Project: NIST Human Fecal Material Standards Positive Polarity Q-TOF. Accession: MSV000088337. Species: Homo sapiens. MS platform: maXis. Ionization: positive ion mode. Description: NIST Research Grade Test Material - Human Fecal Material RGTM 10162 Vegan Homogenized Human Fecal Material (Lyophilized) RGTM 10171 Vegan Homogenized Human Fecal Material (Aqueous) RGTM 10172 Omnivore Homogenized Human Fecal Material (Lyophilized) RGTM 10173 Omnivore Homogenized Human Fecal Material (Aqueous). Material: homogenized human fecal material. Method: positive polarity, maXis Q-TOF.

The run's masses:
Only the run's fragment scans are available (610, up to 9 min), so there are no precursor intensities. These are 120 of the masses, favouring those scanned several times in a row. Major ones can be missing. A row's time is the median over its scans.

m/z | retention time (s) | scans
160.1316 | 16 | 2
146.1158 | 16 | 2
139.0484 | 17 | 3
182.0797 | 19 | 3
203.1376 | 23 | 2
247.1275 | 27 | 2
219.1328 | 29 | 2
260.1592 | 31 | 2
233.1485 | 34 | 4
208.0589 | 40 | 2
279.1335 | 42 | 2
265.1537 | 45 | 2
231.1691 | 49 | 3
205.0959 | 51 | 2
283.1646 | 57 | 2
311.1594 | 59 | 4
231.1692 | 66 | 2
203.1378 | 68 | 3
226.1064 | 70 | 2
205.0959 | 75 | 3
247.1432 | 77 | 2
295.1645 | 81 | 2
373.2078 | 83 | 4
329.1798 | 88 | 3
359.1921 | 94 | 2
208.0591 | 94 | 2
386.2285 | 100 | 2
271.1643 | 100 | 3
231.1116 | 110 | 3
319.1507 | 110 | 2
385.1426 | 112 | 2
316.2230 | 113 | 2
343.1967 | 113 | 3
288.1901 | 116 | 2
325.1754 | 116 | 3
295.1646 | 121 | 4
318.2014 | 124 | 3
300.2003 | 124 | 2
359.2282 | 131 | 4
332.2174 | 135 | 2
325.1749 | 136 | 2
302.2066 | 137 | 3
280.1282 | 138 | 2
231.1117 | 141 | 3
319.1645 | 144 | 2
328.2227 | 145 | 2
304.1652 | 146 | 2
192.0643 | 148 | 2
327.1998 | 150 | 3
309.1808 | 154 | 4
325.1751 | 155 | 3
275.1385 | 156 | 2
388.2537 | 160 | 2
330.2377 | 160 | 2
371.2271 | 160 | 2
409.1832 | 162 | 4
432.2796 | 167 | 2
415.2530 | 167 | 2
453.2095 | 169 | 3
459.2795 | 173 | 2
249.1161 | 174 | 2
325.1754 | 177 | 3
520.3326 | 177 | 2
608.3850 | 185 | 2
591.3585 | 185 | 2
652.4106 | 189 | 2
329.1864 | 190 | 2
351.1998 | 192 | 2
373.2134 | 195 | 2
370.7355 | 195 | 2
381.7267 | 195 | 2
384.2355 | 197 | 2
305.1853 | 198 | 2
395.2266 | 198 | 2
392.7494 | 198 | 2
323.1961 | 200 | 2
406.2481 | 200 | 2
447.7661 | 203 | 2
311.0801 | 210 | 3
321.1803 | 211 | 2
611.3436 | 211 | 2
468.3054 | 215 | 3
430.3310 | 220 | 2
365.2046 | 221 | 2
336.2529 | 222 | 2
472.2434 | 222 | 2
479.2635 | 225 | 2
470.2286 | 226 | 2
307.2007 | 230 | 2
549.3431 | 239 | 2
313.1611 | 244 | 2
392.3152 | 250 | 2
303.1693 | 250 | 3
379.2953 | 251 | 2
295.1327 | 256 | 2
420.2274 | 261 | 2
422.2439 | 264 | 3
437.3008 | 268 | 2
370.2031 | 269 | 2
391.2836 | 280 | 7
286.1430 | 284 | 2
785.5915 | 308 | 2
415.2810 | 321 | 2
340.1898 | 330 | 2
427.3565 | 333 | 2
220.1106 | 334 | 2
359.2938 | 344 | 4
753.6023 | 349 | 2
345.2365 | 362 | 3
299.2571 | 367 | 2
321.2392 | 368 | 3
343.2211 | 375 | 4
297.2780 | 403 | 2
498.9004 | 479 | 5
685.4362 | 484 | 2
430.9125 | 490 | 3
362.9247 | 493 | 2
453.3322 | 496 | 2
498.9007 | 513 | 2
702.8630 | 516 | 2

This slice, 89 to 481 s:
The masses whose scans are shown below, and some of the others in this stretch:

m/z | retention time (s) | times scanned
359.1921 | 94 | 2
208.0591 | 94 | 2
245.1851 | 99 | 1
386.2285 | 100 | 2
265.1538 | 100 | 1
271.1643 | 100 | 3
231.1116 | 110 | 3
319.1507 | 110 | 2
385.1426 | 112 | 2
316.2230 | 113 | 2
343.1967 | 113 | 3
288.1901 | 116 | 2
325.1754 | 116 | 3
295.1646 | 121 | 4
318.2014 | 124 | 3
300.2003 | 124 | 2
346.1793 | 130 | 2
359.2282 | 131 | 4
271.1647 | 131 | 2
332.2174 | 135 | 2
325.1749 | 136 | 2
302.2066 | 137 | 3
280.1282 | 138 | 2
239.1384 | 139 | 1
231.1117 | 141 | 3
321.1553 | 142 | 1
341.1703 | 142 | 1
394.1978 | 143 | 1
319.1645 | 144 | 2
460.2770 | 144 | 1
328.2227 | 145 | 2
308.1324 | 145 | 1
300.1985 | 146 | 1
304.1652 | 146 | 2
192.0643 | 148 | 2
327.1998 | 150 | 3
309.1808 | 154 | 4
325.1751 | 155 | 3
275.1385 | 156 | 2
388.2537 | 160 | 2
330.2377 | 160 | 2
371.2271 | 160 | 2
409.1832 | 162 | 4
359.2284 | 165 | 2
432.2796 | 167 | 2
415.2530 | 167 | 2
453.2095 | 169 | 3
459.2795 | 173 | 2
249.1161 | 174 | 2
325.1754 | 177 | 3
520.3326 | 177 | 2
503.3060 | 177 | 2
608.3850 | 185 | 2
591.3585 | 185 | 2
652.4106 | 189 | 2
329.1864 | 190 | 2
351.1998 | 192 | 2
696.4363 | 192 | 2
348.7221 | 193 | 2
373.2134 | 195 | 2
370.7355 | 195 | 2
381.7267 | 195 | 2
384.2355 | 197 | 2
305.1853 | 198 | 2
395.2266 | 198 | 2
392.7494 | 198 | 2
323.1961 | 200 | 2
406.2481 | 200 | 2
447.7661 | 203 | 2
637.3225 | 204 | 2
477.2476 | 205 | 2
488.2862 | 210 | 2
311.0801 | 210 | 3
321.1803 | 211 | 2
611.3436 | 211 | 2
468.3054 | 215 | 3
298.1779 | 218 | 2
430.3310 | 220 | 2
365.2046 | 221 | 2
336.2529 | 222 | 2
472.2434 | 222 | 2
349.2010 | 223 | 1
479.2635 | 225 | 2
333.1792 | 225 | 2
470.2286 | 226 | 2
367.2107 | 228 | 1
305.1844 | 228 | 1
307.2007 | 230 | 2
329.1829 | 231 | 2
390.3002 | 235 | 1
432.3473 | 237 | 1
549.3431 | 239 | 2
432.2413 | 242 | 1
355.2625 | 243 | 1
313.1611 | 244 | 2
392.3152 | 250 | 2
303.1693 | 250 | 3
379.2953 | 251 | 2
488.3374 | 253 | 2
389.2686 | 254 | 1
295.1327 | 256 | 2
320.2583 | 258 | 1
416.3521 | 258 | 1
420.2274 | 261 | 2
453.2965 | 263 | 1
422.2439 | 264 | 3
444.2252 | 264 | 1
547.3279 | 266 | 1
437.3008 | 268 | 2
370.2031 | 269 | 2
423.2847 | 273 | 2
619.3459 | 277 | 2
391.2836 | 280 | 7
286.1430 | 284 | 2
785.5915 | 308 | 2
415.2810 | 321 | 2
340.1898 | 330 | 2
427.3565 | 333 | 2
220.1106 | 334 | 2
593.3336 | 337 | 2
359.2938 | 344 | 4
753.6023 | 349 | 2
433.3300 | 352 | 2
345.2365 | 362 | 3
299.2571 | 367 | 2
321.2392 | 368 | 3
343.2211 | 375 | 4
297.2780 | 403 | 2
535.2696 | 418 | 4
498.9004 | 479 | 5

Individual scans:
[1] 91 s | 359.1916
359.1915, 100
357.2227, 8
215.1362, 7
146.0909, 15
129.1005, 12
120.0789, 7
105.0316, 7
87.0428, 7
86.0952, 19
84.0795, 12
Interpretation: By mass alone: 87.0428 C4H7O2+, 86.0952 C5H12N+, 84.0795 C5H10N+. Possible markers: 86.0952 (leucine or isoleucine immonium), 84.0795 (lysine or pipecolate immonium). Formula: undetermined. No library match.

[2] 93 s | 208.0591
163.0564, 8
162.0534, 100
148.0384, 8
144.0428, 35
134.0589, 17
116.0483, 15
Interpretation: Likely formula C10H9NO4 ([M+H]+, ion C10H10NO4+). Confidence 1.00. Class: Indoles and derivatives.
Chance of each structure for C10H9NO4 [M+H]+:
2-(7-hydroxy-2-oxo-1,3-dihydroindol-3-yl)acetic acid, O=C(O)CC1C(=O)Nc2c(O)cccc21 0.14
2-(6-hydroxy-2-oxo-1,3-dihydroindol-3-yl)acetic acid, O=C(O)CC1C(=O)Nc2cc(O)ccc21 0.05
2-(5-hydroxy-2-oxo-1,3-dihydroindol-3-yl)acetic acid, O=C(O)CC1C(=O)Nc2ccc(O)cc21 (in silico) 0.03
none of these 0.78
Peak assignments:
m/z 116.0483 C8H6N+ (C2H4O4 lost)
m/z 134.0589 C8H8NO+ (C2H2O3 lost)
m/z 144.0428 C9H6NO+ (CH2O2 + H2O lost)
m/z 148.0384 C8H6NO2+ (C2H4O2 lost)
m/z 162.0534 C9H8NO2+ (CH2O2 lost)

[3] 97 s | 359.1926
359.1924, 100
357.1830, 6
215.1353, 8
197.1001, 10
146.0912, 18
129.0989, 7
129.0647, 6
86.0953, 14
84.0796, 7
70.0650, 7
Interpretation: By mass alone: 86.0953 C5H12N+, 84.0796 C5H10N+, 70.0650 C4H8N+. Possible markers: 86.0953 (leucine or isoleucine immonium), 84.0796 (lysine or pipecolate immonium), 70.0650 (proline immonium). Formula: undetermined. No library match.

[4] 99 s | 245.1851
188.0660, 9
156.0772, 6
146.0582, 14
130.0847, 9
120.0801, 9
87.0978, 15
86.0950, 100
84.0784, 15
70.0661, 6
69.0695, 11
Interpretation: Tentatively Leucylleucine, CC(C)CC(N)C(=O)NC(CC(C)C)C(=O)O or a related isomer (C12H24N2O3, [M+H]+). Confidence 0.65. Class: Carboxylic acids and derivatives.
Chance of each structure for C12H24N2O3 [M+H]+:
Leucylleucine, CC(C)CC(N)C(=O)NC(CC(C)C)C(=O)O 0.10
Isoleucylisoleucine, CCC(C)C(N)C(=O)NC(C(=O)O)C(C)CC 0.06
H-Leu-Ile-OH, CCC(C)C(NC(=O)C(N)CC(C)C)C(=O)O 0.06
H-Ile-Leu-OH, CCC(C)C(N)C(=O)NC(CC(C)C)C(=O)O 0.03
none of these 0.75
Peak assignments:
m/z 69.0695 C5H9+
m/z 86.0950 C5H12N+
m/z 120.0801 C8H10N+
m/z 130.0847 C6H12NO2+

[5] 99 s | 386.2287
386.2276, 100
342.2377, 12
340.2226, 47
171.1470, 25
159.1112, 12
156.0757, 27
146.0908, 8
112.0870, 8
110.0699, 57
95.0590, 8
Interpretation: Tentative composition C18H32N3O6+. A better scan would help confirm this. Confidence 0.76.
Peak assignments:
m/z 95.0590 C5H7N2+
m/z 110.0699 C5H8N3+
m/z 146.0908 C5H12N3O2+
m/z 156.0757 C6H10N3O2+
m/z 159.1112 C7H15N2O2+
m/z 171.1470 C9H19N2O+
m/z 342.2377 C17H32N3O4+ (CO2 lost)
m/z 386.2276 C18H32N3O6+ precursor

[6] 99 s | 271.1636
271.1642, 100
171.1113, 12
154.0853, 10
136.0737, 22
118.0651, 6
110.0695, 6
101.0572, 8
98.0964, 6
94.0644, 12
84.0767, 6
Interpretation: Likely formula C13H22N2O4 ([M+H]+, ion C13H23N2O4+). Confidence 0.72.
Chance of each structure for C13H22N2O4 [M+H]+:
O=C(O)CCCCN=CCC=NCCCCC(=O)O (in silico) 0.10
none of these 0.90
Peak assignments:
m/z 94.0644 C6H8N+
m/z 98.0964 C6H12N+
m/z 118.0651 C8H8N+
m/z 136.0737 C8H10NO+
m/z 154.0853 C8H12NO2+
m/z 171.1113 C8H15N2O2+
m/z 271.1642 C13H23N2O4+ precursor

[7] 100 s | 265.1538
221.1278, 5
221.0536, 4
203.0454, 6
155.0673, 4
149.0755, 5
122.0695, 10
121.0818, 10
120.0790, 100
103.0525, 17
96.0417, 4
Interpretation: Likely formula C14H20N2O3 ([M+H]+, ion C14H21N2O3+). Confidence 0.93. Class: Carboxylic acids and derivatives. A better scan would help confirm this.
Chance of each structure for C14H20N2O3 [M+H]+:
Phenylalanylvaline, CC(C)C(NC(=O)C(N)Cc1ccccc1)C(=O)O 0.16
Valylphenylalanine, CC(C)C(N)C(=O)NC(Cc1ccccc1)C(=O)O 0.04
none of these 0.80
Peak assignments:
m/z 103.0525 C8H7+
m/z 120.0790 C8H10N+
m/z 221.1278 C12H17N2O2+ (C2H4O lost)

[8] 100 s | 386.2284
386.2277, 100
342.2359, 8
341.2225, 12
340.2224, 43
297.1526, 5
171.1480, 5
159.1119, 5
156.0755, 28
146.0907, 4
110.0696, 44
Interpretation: Tentative composition C18H32N3O6+. Confidence 0.62. Class: Carboxylic acids and derivatives.
Peak assignments:
m/z 110.0696 C5H8N3+
m/z 146.0907 C5H12N3O2+
m/z 156.0755 C6H10N3O2+
m/z 159.1119 C7H15N2O2+
m/z 171.1480 C9H19N2O+
m/z 297.1526 C15H23NO5+•
m/z 342.2359 C17H32N3O4+ (CO2 lost)
m/z 386.2277 C18H32N3O6+ precursor

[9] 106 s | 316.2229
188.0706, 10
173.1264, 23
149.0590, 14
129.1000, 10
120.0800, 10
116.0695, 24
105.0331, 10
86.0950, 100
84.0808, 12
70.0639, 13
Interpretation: Likely formula C15H29N3O4 ([M+H]+, ion C15H30N3O4+). A better scan would help confirm this. Confidence 0.73.
Peak assignments:
m/z 70.0639 C4H8N+
m/z 84.0808 C5H10N+
m/z 86.0950 C5H12N+
m/z 105.0331 C7H5O+
m/z 116.0695 C5H10NO2+
m/z 120.0800 C8H10N+
m/z 129.1000 C6H13N2O+
m/z 149.0590 C9H9O2+
m/z 173.1264 C8H17N2O2+

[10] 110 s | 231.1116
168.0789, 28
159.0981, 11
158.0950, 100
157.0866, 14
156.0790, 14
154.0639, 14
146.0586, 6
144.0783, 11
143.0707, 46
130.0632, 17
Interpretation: Neutral formula C13H14N2O2 ([M+H]+); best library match Tetrahydroharman-3-carboxylic acid, SMILES CC1NC(C(=O)O)Cc2c1[nH]c1ccccc21. A positional isomer or stereoisomer could give the same spectrum.
Peak assignments:
m/z 130.0632 C9H8N+ indolylmethyl (quinolinium)
m/z 143.0707 C10H9N+•
m/z 144.0783 C10H10N+ (C3H5NO2 lost)
m/z 146.0586 C9H8NO+ (C4H7NO lost)
m/z 154.0639 C11H8N+ (C2H7NO2 lost)
m/z 156.0790 C11H10N+ (C2H5NO2 lost)
m/z 157.0866 C11H11N+•
m/z 158.0950 C11H12N+ (C2H3NO2 lost)
m/z 168.0789 C12H10N+ (CH5NO2 lost)

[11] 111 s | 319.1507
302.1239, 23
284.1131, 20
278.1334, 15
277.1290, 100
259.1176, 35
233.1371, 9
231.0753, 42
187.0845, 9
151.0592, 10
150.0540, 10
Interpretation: Tentative composition C14H19N6O3+. Confidence 0.77.
Peak assignments:
m/z 150.0540 C8H8NO2+
m/z 151.0592 C6H7N4O+
m/z 187.0845 C11H11N2O+
m/z 231.0753 C12H11N2O3+ (C2H8N4 lost)
m/z 233.1371 C12H17N4O+ (C2H2N2O2 lost)
m/z 259.1176 C13H15N4O2+ (CH4N2O lost)
m/z 284.1131 C14H14N5O2+ (H2O + NH3 lost)
m/z 302.1239 C14H16N5O3+ (NH3 lost)

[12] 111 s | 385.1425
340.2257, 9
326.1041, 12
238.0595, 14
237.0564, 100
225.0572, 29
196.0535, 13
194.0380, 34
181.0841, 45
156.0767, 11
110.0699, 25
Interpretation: Tentative composition C17H25N2O6S+. Confidence 0.72.
Peak assignments:
m/z 181.0841 C10H13O3+
m/z 194.0380 C10H10O2S+•
m/z 196.0535 C10H12O2S+•
m/z 225.0572 C11H13O3S+
m/z 237.0564 C12H13O3S+
m/z 326.1041 C15H20NO5S+ (C2H5NO lost)

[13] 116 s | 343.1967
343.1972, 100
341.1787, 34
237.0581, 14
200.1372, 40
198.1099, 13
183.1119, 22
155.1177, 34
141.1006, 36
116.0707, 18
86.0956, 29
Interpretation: By mass alone: 86.0956 C5H12N+. Possible markers: 86.0956 (leucine or isoleucine immonium). Formula: undetermined. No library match.

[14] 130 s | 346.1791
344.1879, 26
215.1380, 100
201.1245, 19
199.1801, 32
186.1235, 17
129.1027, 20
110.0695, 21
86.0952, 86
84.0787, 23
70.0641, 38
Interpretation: By mass alone: 86.0952 C5H12N+, 84.0787 C5H10N+, 70.0641 C4H8N+. Possible markers: 86.0952 (leucine or isoleucine immonium), 84.0787 (lysine or pipecolate immonium), 70.0641 (proline immonium). Formula: undetermined. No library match.

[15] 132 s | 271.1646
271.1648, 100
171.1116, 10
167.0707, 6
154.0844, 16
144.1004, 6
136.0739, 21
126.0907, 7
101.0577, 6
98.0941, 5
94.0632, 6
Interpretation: Likely formula C13H22N2O4 ([M+H]+, ion C13H23N2O4+). Confidence 0.74.
Chance of each structure for C13H22N2O4 [M+H]+:
O=C(O)CCCCN=CCC=NCCCCC(=O)O (in silico) 0.10
none of these 0.90
Peak assignments:
m/z 94.0632 C6H8N+
m/z 98.0941 C6H12N+
m/z 101.0577 C5H9O2+
m/z 126.0907 C7H12NO+
m/z 136.0739 C8H10NO+
m/z 144.1004 C7H14NO2+
m/z 154.0844 C8H12NO2+
m/z 167.0707 C12H9N+•
m/z 171.1116 C8H15N2O2+
m/z 271.1648 C13H23N2O4+ precursor

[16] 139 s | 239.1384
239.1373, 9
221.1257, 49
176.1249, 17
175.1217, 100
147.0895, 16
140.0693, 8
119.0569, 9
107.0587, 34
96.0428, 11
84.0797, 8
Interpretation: Likely formula C12H18N2O3 ([M+H]+, ion C12H19N2O3+). A better scan would help confirm this. Confidence 0.84.
Peak assignments:
m/z 84.0797 C5H10N+
m/z 96.0428 C5H6NO+
m/z 107.0587 C6H7N2+
m/z 140.0693 C7H10NO2+ (C5H9NO lost)
m/z 147.0895 C9H11N2+ (C3H8O3 lost)
m/z 175.1217 C11H15N2+ (CH2O2 + H2O lost)
m/z 221.1257 C12H17N2O2+ (H2O lost)
m/z 239.1373 C12H19N2O3+ precursor

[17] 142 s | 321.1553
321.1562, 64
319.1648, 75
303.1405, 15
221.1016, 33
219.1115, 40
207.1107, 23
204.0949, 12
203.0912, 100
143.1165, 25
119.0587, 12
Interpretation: By mass alone: 119.0587 C7H7N2+. Formula: undetermined. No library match.

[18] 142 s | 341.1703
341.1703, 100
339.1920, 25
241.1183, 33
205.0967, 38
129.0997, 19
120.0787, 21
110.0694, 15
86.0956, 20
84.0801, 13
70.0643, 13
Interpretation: By mass alone: 86.0956 C5H12N+, 84.0801 C5H10N+, 70.0643 C4H8N+. Possible markers: 86.0956 (leucine or isoleucine immonium), 84.0801 (lysine or pipecolate immonium), 70.0643 (proline immonium). Formula: undetermined. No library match.

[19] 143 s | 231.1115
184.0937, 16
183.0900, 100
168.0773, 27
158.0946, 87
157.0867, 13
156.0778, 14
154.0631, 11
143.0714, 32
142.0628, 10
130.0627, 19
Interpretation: [M+H]+ of C13H14N2O2, probably Tetrahydroharman-3-carboxylic acid, CC1NC(C(=O)O)Cc2c1[nH]c1ccccc21. Confidence 0.75.
Chance of each structure for C13H14N2O2 [M+H]+:
Tetrahydroharman-3-carboxylic acid, CC1NC(C(=O)O)Cc2c1[nH]c1ccccc21 0.75
CC1NCC(C(=O)O)c2c1[nH]c1ccccc21 0.07
none of these 0.18
Peak assignments:
m/z 130.0627 C9H8N+ indolylmethyl (quinolinium)
m/z 142.0628 C10H8N+ (C3H7NO2 lost)
m/z 143.0714 C10H9N+•
m/z 154.0631 C11H8N+ (C2H7NO2 lost)
m/z 157.0867 C11H11N+•
m/z 158.0946 C11H12N+ (C2H3NO2 lost)
m/z 183.0900 C12H11N2+ (CH4O2 lost)

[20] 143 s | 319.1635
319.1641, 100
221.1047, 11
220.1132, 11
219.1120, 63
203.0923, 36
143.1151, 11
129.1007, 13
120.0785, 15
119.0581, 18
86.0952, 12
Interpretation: Tentative formulas, best first: C17H23N2O4+ 0.52. Under C17H23N2O4+: assigned ions: 221.1047 C15H13N2+, 219.1120 C12H15N2O2+, 129.1007 C6H13N2O+, 120.0785 C8H10N+, 119.0581 C7H7N2+, 86.0952 C5H12N+. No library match.

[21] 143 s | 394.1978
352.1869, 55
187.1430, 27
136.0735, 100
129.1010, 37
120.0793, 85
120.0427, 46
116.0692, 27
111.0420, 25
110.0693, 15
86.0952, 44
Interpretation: Mass differences fit C2H2O to 352.1869. By mass alone: 120.0793 C8H10N+, 116.0692 C5H10NO2+, 86.0952 C5H12N+. Possible markers: 120.0793 (phenylalanine immonium), 86.0952 (leucine or isoleucine immonium). Formula: undetermined. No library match.

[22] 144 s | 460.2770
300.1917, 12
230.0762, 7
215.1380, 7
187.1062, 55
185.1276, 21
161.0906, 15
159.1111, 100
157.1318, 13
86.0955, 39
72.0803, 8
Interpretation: Likely formula C20H37N5O7 ([M+H]+, ion C20H38N5O7+). Confidence 0.87. Class: Carboxylic acids and derivatives.
Chance of each structure for C20H37N5O7 [M+H]+:
CC(C)CC(NC(=O)C(NC(=O)C(N)CO)C(C)C)C(=O)NC(C)C(=O)NC(C)C(=O)O (in silico) 0.08
CC(C)CC(NC(=O)C(C)NC(=O)C(NC(=O)C(N)CO)C(C)C)C(=O)NC(C)C(=O)O (in silico) 0.04
none of these 0.88
Peak assignments:
m/z 72.0803 C4H10N+
m/z 86.0955 C5H12N+
m/z 157.1318 C8H17N2O+
m/z 159.1111 C7H15N2O2+
m/z 161.0906 C6H13N2O3+
m/z 185.1276 C9H17N2O2+
m/z 187.1062 C8H15N2O3+
m/z 215.1380 C10H19N2O3+

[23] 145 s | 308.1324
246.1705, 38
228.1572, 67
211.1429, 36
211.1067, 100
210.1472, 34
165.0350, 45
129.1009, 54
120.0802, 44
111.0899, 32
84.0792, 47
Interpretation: By mass alone: 120.0802 C8H10N+, 84.0792 C5H10N+. Possible markers: 120.0802 (phenylalanine immonium), 84.0792 (lysine or pipecolate immonium). Formula: undetermined. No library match.

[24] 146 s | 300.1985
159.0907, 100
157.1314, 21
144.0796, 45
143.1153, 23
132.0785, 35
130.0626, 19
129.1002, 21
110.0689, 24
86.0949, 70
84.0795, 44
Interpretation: By mass alone: 86.0949 C5H12N+, 84.0795 C5H10N+. Possible markers: 86.0949 (leucine or isoleucine immonium), 84.0795 (lysine or pipecolate immonium). Formula: undetermined. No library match.

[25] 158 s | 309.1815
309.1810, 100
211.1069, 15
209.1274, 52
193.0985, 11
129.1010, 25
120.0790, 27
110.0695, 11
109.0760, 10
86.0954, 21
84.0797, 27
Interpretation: By mass alone: 109.0760 C6H9N2+, 86.0954 C5H12N+, 84.0797 C5H10N+. Possible markers: 86.0954 (leucine or isoleucine immonium), 84.0797 (lysine or pipecolate immonium). Tentative formulas, best first: C16H25N2O4+ 0.11. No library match.

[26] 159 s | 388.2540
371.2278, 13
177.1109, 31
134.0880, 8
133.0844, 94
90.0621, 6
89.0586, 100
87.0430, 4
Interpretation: [M+NH4]+ of C16H34O9, probably Octaethylene glycol, OCCOCCOCCOCCOCCOCCOCCOCCO. Confidence 0.90. Class: Organooxygen compounds.
Chance of each structure for C16H34O9 [M+NH4]+:
Octaethylene glycol, OCCOCCOCCOCCOCCOCCOCCOCCO 0.90
none of these 0.10
Peak assignments:
m/z 87.0430 C4H7O2+
m/z 89.0586 C4H9O2+ (*CCOCCO)
m/z 133.0844 C6H13O3+ (*CCOCCOCCO)
m/z 177.1109 C8H17O4+ (*CCOCCOCCOCCO)

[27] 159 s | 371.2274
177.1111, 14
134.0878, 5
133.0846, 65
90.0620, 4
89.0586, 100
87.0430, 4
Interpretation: Comes out with scan 26, and the two masses fit one molecule, C16H34O9, as [M+NH4]+ there and [M+H]+ here. C16H34O9, seen as [M+H]+; assigned to Octaethylene glycol, OCCOCCOCCOCCOCCOCCOCCOCCO. Confidence 0.92. Class: Organooxygen compounds.
Chance of each structure for C16H34O9 [M+H]+:
Octaethylene glycol, OCCOCCOCCOCCOCCOCCOCCOCCO 0.92
none of these 0.08
Peak assignments:
m/z 87.0430 C4H7O2+
m/z 89.0586 C4H9O2+ (*CCOCCO)
m/z 133.0846 C6H13O3+ (*CCOCCOCCO)
m/z 177.1111 C8H17O4+ (*CCOCCOCCOCCO)

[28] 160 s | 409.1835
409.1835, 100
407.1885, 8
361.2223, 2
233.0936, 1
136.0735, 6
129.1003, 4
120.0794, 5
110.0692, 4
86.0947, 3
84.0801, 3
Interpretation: Comes out with scan 26, and together they fit one molecule, C16H34O9, as [M+NH4]+ there and [M+K]+ here. Going by this scan only: By mass alone: 120.0794 C8H10N+, 86.0947 C5H12N+, 84.0801 C5H10N+. Possible markers: 120.0794 (phenylalanine immonium), 86.0947 (leucine or isoleucine immonium), 84.0801 (lysine or pipecolate immonium). Formula: undetermined. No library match.

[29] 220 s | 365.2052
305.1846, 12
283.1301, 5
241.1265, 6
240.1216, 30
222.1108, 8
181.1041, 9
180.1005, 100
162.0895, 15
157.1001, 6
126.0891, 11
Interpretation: By mass alone: 157.1001 C12H13+. Tentative formulas, best first: C19H29N2O5+ 0.29. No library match.

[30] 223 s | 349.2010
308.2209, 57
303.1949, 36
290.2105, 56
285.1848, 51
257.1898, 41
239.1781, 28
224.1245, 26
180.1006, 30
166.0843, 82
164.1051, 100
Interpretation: Likely formula C20H28O5 ([M+H]+, ion C20H29O5+).

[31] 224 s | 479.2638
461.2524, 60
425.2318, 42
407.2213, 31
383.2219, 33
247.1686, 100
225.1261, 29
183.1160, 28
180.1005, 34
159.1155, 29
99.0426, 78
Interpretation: Likely formula C26H38O8 ([M+H]+, ion C26H39O8+). A better scan would help confirm this. Confidence 0.78.
Chance of each structure for C26H38O8 [M+H]+:
C=C1CC2C(C)(CCC(=O)O)C(C(C)(C)O)CCC2(C)C2C(=O)OC(C)(C(=O)OC)C(=O)C12C 0.17
C=C1CC2C(C)(CCC(=O)O)C(C(C)(C)O)CCC2(C)C2(C(=O)OC)C(=O)C(C)(O)C(=O)C12C 0.04
none of these 0.79
Peak assignments:
m/z 99.0426 C5H7O2+
m/z 159.1155 C12H15+
m/z 183.1160 C14H15+
m/z 225.1261 C16H17O+
m/z 247.1686 C16H23O2+

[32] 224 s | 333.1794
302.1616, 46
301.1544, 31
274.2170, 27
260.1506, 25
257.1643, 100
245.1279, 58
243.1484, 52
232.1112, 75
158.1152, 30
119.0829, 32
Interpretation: Tentative composition C18H25N2O4+. A better scan would help confirm this.

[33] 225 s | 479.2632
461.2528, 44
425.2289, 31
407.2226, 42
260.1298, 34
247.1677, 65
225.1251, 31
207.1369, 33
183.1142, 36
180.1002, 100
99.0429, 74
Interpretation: Likely formula C26H38O8 ([M+H]+, ion C26H39O8+). Confidence 0.80.
Chance of each structure for C26H38O8 [M+H]+:
C=C1CC2C(C)(CCC(=O)O)C(C(C)(C)O)CCC2(C)C2C(=O)OC(C)(C(=O)OC)C(=O)C12C 0.18
C=C1CC2C(C)(CCC(=O)O)C(C(C)(C)O)CCC2(C)C2(C(=O)OC)C(=O)C(C)(O)C(=O)C12C 0.04
none of these 0.78
Peak assignments:
m/z 99.0429 C5H7O2+
m/z 183.1142 C14H15+
m/z 207.1369 C13H19O2+
m/z 225.1251 C16H17O+
m/z 247.1677 C16H23O2+
m/z 425.2289 C26H33O5+ (3 H2O lost)

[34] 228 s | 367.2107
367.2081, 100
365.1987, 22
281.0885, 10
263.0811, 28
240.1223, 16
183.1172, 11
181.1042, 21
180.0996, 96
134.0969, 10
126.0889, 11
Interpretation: Tentative composition C20H31O6+. The call may need more than this one scan.

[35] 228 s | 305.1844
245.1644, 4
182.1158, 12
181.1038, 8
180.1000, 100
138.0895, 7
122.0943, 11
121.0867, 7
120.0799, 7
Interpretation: By mass alone: 120.0799 C8H10N+. Tentative formulas, best first: C17H25N2O3+ 0.39. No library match.

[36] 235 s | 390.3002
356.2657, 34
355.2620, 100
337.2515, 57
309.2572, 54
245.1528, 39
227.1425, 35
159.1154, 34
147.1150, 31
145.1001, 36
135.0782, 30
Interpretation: Likely formula C24H39NO3 ([M+H]+, ion C24H40NO3+). Confidence 0.79. Class: Steroids and steroid derivatives.
Chance of each structure:
CC(CCC(=O)O)C1CCC2C3CCC4CC(N)CCC4(C)C3CC(=O)C12C as [M+H]+ (in silico) 0.08
CC(CCC(=O)O)C1CCC2C3CCC4CCCC(N)C4(C)C3CC(=O)C12C as [M+H]+ 0.05
CC(C=CC(=O)O)C1CCC2C3CCC4CCCCC4(C)C3CC(=O)C12C as [M+NH4]+ 0.03
none of these 0.84
Peak assignments:
m/z 135.0782 C9H11O+
m/z 145.1001 C11H13+
m/z 147.1150 C11H15+
m/z 159.1154 C12H15+
m/z 245.1528 C16H21O2+
m/z 337.2515 C24H33O+ (2 H2O + NH3 lost)
m/z 355.2620 C24H35O2+ (H2O + NH3 lost)

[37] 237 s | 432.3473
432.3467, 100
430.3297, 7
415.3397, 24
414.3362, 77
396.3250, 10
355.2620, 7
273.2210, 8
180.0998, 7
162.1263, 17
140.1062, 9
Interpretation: Mass differences fit 2 H2O to 396.3250. By mass alone: 162.1263 C11H16N+, 140.1062 C8H14NO+. Formula: undetermined. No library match.

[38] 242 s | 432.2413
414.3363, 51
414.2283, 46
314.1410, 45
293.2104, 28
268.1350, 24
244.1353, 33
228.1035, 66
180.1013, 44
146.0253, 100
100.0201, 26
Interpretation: Mass differences fit H2O to 414.2283. Formula: undetermined. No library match.

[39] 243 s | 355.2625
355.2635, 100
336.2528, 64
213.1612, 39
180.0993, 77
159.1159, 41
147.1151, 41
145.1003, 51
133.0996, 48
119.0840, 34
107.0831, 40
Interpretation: By mass alone: 159.1159 C12H15+, 147.1151 C11H15+, 145.1003 C11H13+, 133.0996 C10H13+, 119.0840 C9H11+. Formula: undetermined. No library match.

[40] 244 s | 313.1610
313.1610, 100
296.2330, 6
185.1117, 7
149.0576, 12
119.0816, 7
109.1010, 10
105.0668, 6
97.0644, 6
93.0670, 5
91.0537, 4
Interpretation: Tentative composition C14H26NaO6+. Confidence 0.54.
Peak assignments:
m/z 91.0537 C7H7+
m/z 97.0644 C6H9O+
m/z 109.1010 C8H13+
m/z 149.0576 C9H9O2+
m/z 185.1117 C8H18NaO3+
m/z 313.1610 C14H26NaO6+ precursor

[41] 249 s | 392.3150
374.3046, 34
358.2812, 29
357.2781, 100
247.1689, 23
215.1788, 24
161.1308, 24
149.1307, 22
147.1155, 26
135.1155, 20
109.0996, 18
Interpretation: The ion is C24H42NO3+. Confidence 1.00. Class: Steroids and steroid derivatives.
Peak assignments:
m/z 109.0996 C8H13+
m/z 135.1155 C10H15+
m/z 147.1155 C11H15+
m/z 149.1307 C11H17+
m/z 161.1308 C12H17+
m/z 215.1788 C16H23+

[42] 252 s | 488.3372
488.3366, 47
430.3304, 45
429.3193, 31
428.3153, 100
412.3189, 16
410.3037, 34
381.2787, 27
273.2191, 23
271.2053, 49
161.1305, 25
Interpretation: Likely formula C29H45NO5 ([M+H]+, ion C29H46NO5+).

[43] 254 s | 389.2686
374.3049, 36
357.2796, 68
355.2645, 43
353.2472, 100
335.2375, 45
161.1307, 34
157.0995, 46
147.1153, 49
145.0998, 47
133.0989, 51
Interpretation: The ion is C24H37O4+. Confidence 1.00. Class: Steroids and steroid derivatives.
Chance of each structure:
3-alpha-7-beta-12-keto, CC(CCC(=O)O)C1CCC2C3C(O)CC4CC(O)CCC4(C)C3CC(=O)C12C as [M+H-H2O]+ 0.15
3,12-Diketocholanic acid, CC(CCC(=O)O)C1CCC2C3CCC4CC(=O)CCC4(C)C3CC(=O)C12C as [M+H]+ 0.08
none of these 0.77
Peak assignments:
m/z 133.0989 C10H13+
m/z 145.0998 C11H13+
m/z 147.1153 C11H15+
m/z 157.0995 C12H13+
m/z 161.1307 C12H17+

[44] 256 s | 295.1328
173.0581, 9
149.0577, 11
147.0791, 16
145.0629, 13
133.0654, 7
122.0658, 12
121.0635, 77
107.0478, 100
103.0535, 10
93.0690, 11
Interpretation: Likely formula C19H18O3 ([M+H]+, ion C19H19O3+). Confidence 0.72.
Peak assignments:
m/z 93.0690 C7H9+
m/z 103.0535 C8H7+
m/z 107.0478 C7H7O+
m/z 121.0635 C8H9O+
m/z 145.0629 C10H9O+
m/z 147.0791 C10H11O+
m/z 149.0577 C9H9O2+
m/z 173.0581 C11H9O2+

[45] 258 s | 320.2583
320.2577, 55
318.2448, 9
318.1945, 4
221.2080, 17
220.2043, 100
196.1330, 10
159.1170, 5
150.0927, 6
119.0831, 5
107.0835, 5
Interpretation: The ion is C20H34NO2+. A better scan would help confirm this. Confidence 0.96.
Peak assignments:
m/z 107.0835 C8H11+
m/z 119.0831 C9H11+
m/z 220.2043 C15H26N+
m/z 320.2577 C20H34NO2+ precursor

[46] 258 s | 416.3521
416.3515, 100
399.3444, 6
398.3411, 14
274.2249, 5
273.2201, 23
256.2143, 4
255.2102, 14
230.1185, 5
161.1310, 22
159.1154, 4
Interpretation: [M+H]+ of C27H45NO2, probably Tomatidine, CC1CCC2(NC1)OC1CC3C4CCC5CC(O)CCC5(C)C4CCC3(C)C1C2C. Confidence 0.87.
Chance of each structure for C27H45NO2 [M+H]+:
Tomatidine, CC1CCC2(NC1)OC1CC3C4CCC5CC(O)CCC5(C)C4CCC3(C)C1C2C 0.87
none of these 0.13
Peak assignments:
m/z 159.1154 C12H15+
m/z 161.1310 C12H17+
m/z 273.2201 C19H29O+
m/z 416.3515 C27H46NO2+ precursor

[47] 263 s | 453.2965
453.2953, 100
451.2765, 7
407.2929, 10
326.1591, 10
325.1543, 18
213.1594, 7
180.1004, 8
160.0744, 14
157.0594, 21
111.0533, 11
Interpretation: Formula: undetermined. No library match.

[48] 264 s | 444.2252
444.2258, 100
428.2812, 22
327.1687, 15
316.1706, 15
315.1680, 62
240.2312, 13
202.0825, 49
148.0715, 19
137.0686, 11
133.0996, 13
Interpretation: By mass alone: 133.0996 C10H13+. Formula: undetermined. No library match.

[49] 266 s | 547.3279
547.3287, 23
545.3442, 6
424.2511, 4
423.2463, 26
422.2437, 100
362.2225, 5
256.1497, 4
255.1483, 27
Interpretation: Likely formula C32H42N4O4 ([M+H]+, ion C32H43N4O4+). Confidence 0.80. Class: Tetrapyrroles and derivatives.
Peak assignments:
m/z 255.1483 C16H19N2O+
m/z 422.2437 C30H32NO+

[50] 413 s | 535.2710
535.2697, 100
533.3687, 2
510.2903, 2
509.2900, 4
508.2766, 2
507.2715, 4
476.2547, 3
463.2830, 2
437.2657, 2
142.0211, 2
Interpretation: Mass differences fit CO to 507.2715. Formula: undetermined. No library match.

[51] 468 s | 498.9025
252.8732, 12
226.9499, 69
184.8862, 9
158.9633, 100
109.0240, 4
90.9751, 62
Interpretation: Reads as salt cluster ion. Confidence 0.96.

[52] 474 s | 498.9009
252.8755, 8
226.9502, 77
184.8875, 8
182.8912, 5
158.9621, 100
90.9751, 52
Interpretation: Reads as salt cluster ion. Confidence 0.96.

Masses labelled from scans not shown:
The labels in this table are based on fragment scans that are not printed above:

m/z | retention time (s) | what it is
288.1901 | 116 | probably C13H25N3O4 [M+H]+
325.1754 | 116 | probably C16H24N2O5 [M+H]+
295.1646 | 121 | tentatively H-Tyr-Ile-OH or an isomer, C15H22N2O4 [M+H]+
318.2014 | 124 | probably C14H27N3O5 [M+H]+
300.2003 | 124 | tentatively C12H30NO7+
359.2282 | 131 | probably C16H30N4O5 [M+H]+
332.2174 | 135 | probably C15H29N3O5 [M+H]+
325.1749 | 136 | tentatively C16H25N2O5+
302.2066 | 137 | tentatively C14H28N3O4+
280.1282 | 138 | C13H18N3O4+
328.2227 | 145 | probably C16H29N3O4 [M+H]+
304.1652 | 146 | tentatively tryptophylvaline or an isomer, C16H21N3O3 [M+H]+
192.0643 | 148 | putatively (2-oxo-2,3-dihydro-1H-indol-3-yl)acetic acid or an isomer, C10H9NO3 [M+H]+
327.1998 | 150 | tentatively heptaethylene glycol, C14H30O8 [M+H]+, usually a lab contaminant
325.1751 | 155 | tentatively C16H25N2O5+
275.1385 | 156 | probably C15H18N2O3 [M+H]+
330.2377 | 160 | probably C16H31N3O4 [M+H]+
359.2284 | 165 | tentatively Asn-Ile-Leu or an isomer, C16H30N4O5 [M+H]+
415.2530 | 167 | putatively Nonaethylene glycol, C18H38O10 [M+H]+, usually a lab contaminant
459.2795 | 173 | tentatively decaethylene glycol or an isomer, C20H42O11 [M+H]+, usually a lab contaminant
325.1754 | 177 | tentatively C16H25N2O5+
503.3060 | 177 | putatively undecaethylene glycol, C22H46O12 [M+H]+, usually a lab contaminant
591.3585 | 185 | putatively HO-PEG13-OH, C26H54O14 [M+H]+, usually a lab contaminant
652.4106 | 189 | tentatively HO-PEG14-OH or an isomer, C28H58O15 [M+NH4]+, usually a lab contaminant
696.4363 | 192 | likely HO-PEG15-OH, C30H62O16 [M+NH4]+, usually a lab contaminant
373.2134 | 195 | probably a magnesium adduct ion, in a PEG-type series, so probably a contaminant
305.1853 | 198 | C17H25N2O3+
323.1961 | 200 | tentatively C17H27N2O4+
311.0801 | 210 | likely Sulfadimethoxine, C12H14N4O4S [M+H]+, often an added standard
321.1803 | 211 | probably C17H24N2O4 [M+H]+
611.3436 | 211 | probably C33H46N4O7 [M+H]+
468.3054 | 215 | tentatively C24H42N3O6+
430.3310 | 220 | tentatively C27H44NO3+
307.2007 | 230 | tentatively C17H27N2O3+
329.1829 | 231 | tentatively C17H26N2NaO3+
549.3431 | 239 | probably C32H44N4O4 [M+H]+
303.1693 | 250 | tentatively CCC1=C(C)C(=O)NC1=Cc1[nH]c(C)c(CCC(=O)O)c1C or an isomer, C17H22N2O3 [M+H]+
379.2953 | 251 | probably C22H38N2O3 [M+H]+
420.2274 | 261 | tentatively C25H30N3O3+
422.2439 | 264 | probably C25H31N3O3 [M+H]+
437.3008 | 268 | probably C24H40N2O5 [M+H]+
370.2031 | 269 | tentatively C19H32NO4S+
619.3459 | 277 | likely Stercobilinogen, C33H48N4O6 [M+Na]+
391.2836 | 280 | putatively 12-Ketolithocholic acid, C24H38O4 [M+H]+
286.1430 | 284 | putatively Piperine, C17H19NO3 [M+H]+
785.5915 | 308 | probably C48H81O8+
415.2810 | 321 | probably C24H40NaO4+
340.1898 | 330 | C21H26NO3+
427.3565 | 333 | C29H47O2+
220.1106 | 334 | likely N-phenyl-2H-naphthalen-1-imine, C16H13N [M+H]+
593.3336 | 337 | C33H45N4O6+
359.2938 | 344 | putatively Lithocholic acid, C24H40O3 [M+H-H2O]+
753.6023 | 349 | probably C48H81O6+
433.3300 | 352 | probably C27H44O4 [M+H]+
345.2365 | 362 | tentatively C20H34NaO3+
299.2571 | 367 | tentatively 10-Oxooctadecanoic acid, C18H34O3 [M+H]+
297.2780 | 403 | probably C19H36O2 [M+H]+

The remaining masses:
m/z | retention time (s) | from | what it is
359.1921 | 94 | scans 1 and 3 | unknown
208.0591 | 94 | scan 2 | probably C10H9NO4 [M+H]+
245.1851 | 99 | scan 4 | tentatively Leucylleucine or an isomer, C12H24N2O3 [M+H]+
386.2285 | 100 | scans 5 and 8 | tentatively C18H32N3O6+
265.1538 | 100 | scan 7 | probably C14H20N2O3 [M+H]+
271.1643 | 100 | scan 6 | probably C13H22N2O4 [M+H]+
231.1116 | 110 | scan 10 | putatively Tetrahydroharman-3-carboxylic acid, C13H14N2O2 [M+H]+
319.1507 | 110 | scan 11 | tentatively C14H19N6O3+
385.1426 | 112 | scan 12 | tentatively C17H25N2O6S+
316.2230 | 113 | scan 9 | probably C15H29N3O4 [M+H]+
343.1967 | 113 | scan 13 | unknown
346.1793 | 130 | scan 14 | unknown
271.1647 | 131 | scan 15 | probably C13H22N2O4 [M+H]+
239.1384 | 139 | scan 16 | probably C12H18N2O3 [M+H]+
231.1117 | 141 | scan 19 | likely Tetrahydroharman-3-carboxylic acid, C13H14N2O2 [M+H]+
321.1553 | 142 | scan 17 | unknown
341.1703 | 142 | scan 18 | unknown
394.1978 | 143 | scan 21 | unknown
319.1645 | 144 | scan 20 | unknown
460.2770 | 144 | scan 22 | probably C20H37N5O7 [M+H]+
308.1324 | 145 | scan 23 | unknown
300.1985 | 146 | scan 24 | unknown
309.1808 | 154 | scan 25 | unknown
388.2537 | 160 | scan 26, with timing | probably [M+NH4]+ of the molecule that gives 371.2271 (Octaethylene glycol), usually a lab contaminant
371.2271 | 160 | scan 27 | Octaethylene glycol, C16H34O9 [M+H]+, usually a lab contaminant
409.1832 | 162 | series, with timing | probably [M+K]+ of the molecule that gives 371.2271 (Octaethylene glycol), usually a lab contaminant
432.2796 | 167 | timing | probably [M+NH4]+ of the molecule that gives 415.2530 (putatively Nonaethylene glycol), usually a lab contaminant
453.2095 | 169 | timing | probably [M+K]+ of the molecule that gives 415.2530 (putatively Nonaethylene glycol), usually a lab contaminant
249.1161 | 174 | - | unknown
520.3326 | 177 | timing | probably [M+NH4]+ of the molecule that gives 503.3060 (putatively undecaethylene glycol), usually a lab contaminant
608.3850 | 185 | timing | probably [M+NH4]+ of the molecule that gives 591.3585 (putatively HO-PEG13-OH), usually a lab contaminant
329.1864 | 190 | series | probably a PEG-type polymer or detergent, one of a series with steps of C2H4O
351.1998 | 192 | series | probably a PEG-type polymer or detergent, one of a series with steps of C2H4O
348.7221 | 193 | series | probably a PEG-type polymer or detergent, one of a series with steps of C2H4O
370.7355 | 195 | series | probably a PEG-type polymer or detergent, one of a series with steps of C2H4O
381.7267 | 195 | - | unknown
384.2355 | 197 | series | probably a PEG-type polymer or detergent, one of a series with steps of C2H4O
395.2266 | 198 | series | probably a PEG-type polymer or detergent, one of a series with steps of C2H4O
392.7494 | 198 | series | probably a PEG-type polymer or detergent, one of a series with steps of C2H4O
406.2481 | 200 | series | probably a PEG-type polymer or detergent, one of a series with steps of C2H4O
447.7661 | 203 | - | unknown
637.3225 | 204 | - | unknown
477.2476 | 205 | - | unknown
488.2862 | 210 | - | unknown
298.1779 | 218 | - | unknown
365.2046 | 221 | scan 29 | unknown
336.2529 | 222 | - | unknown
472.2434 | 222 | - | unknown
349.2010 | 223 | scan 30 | probably C20H28O5 [M+H]+
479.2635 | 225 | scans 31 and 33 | probably C26H38O8 [M+H]+
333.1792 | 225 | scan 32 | tentatively C18H25N2O4+
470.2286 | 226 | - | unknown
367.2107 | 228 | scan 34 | tentatively C20H31O6+
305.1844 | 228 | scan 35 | unknown
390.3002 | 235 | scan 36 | probably C24H39NO3 [M+H]+
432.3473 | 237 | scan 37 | unknown
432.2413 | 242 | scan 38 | unknown
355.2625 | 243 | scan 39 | unknown
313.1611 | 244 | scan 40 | tentatively C14H26NaO6+
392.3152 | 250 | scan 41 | C24H42NO3+
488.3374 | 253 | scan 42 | probably C29H45NO5 [M+H]+
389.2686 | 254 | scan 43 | C24H37O4+
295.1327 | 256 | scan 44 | probably C19H18O3 [M+H]+
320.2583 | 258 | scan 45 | probably C20H34NO2+
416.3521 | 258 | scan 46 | likely Tomatidine, C27H45NO2 [M+H]+
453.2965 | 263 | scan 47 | unknown
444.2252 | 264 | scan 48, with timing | probably [M+Na]+ of the molecule that gives 422.2439 (C25H31N3O3)
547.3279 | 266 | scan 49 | probably C32H42N4O4 [M+H]+
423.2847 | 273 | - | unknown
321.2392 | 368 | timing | probably [M+Na]+ of the molecule that gives 299.2571 (tentatively 10-Oxooctadecanoic acid)
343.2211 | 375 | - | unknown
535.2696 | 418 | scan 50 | unknown
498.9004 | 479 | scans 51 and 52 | probably a salt cluster ion

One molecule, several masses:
- At 160 s, 3 masses probably come from one molecule, Octaethylene glycol (C16H34O9), usually a lab contaminant: 371.2271 [M+H]+, 388.2537 [M+NH4]+ and 409.1832 [M+K]+.
- At 167 s, 3 masses probably come from one molecule, putatively Nonaethylene glycol (C18H38O10), usually a lab contaminant: 415.2530 [M+H]+, 432.2796 [M+NH4]+ and 453.2095 [M+K]+.
- At 177 s, 2 masses probably come from one molecule, putatively undecaethylene glycol (C22H46O12), usually a lab contaminant: 503.3060 [M+H]+ and 520.3326 [M+NH4]+.
- At 185 s, 2 masses probably come from one molecule, putatively HO-PEG13-OH (C26H54O14), usually a lab contaminant: 591.3585 [M+H]+ and 608.3850 [M+NH4]+.
- At 264 s, 2 masses probably come from one molecule, C25H31N3O3: 422.2439 [M+H]+ and 444.2252 [M+Na]+.
- At 367 s, 2 masses probably come from one molecule, tentatively 10-Oxooctadecanoic acid (C18H34O3): 299.2571 [M+H]+ and 321.2392 [M+Na]+.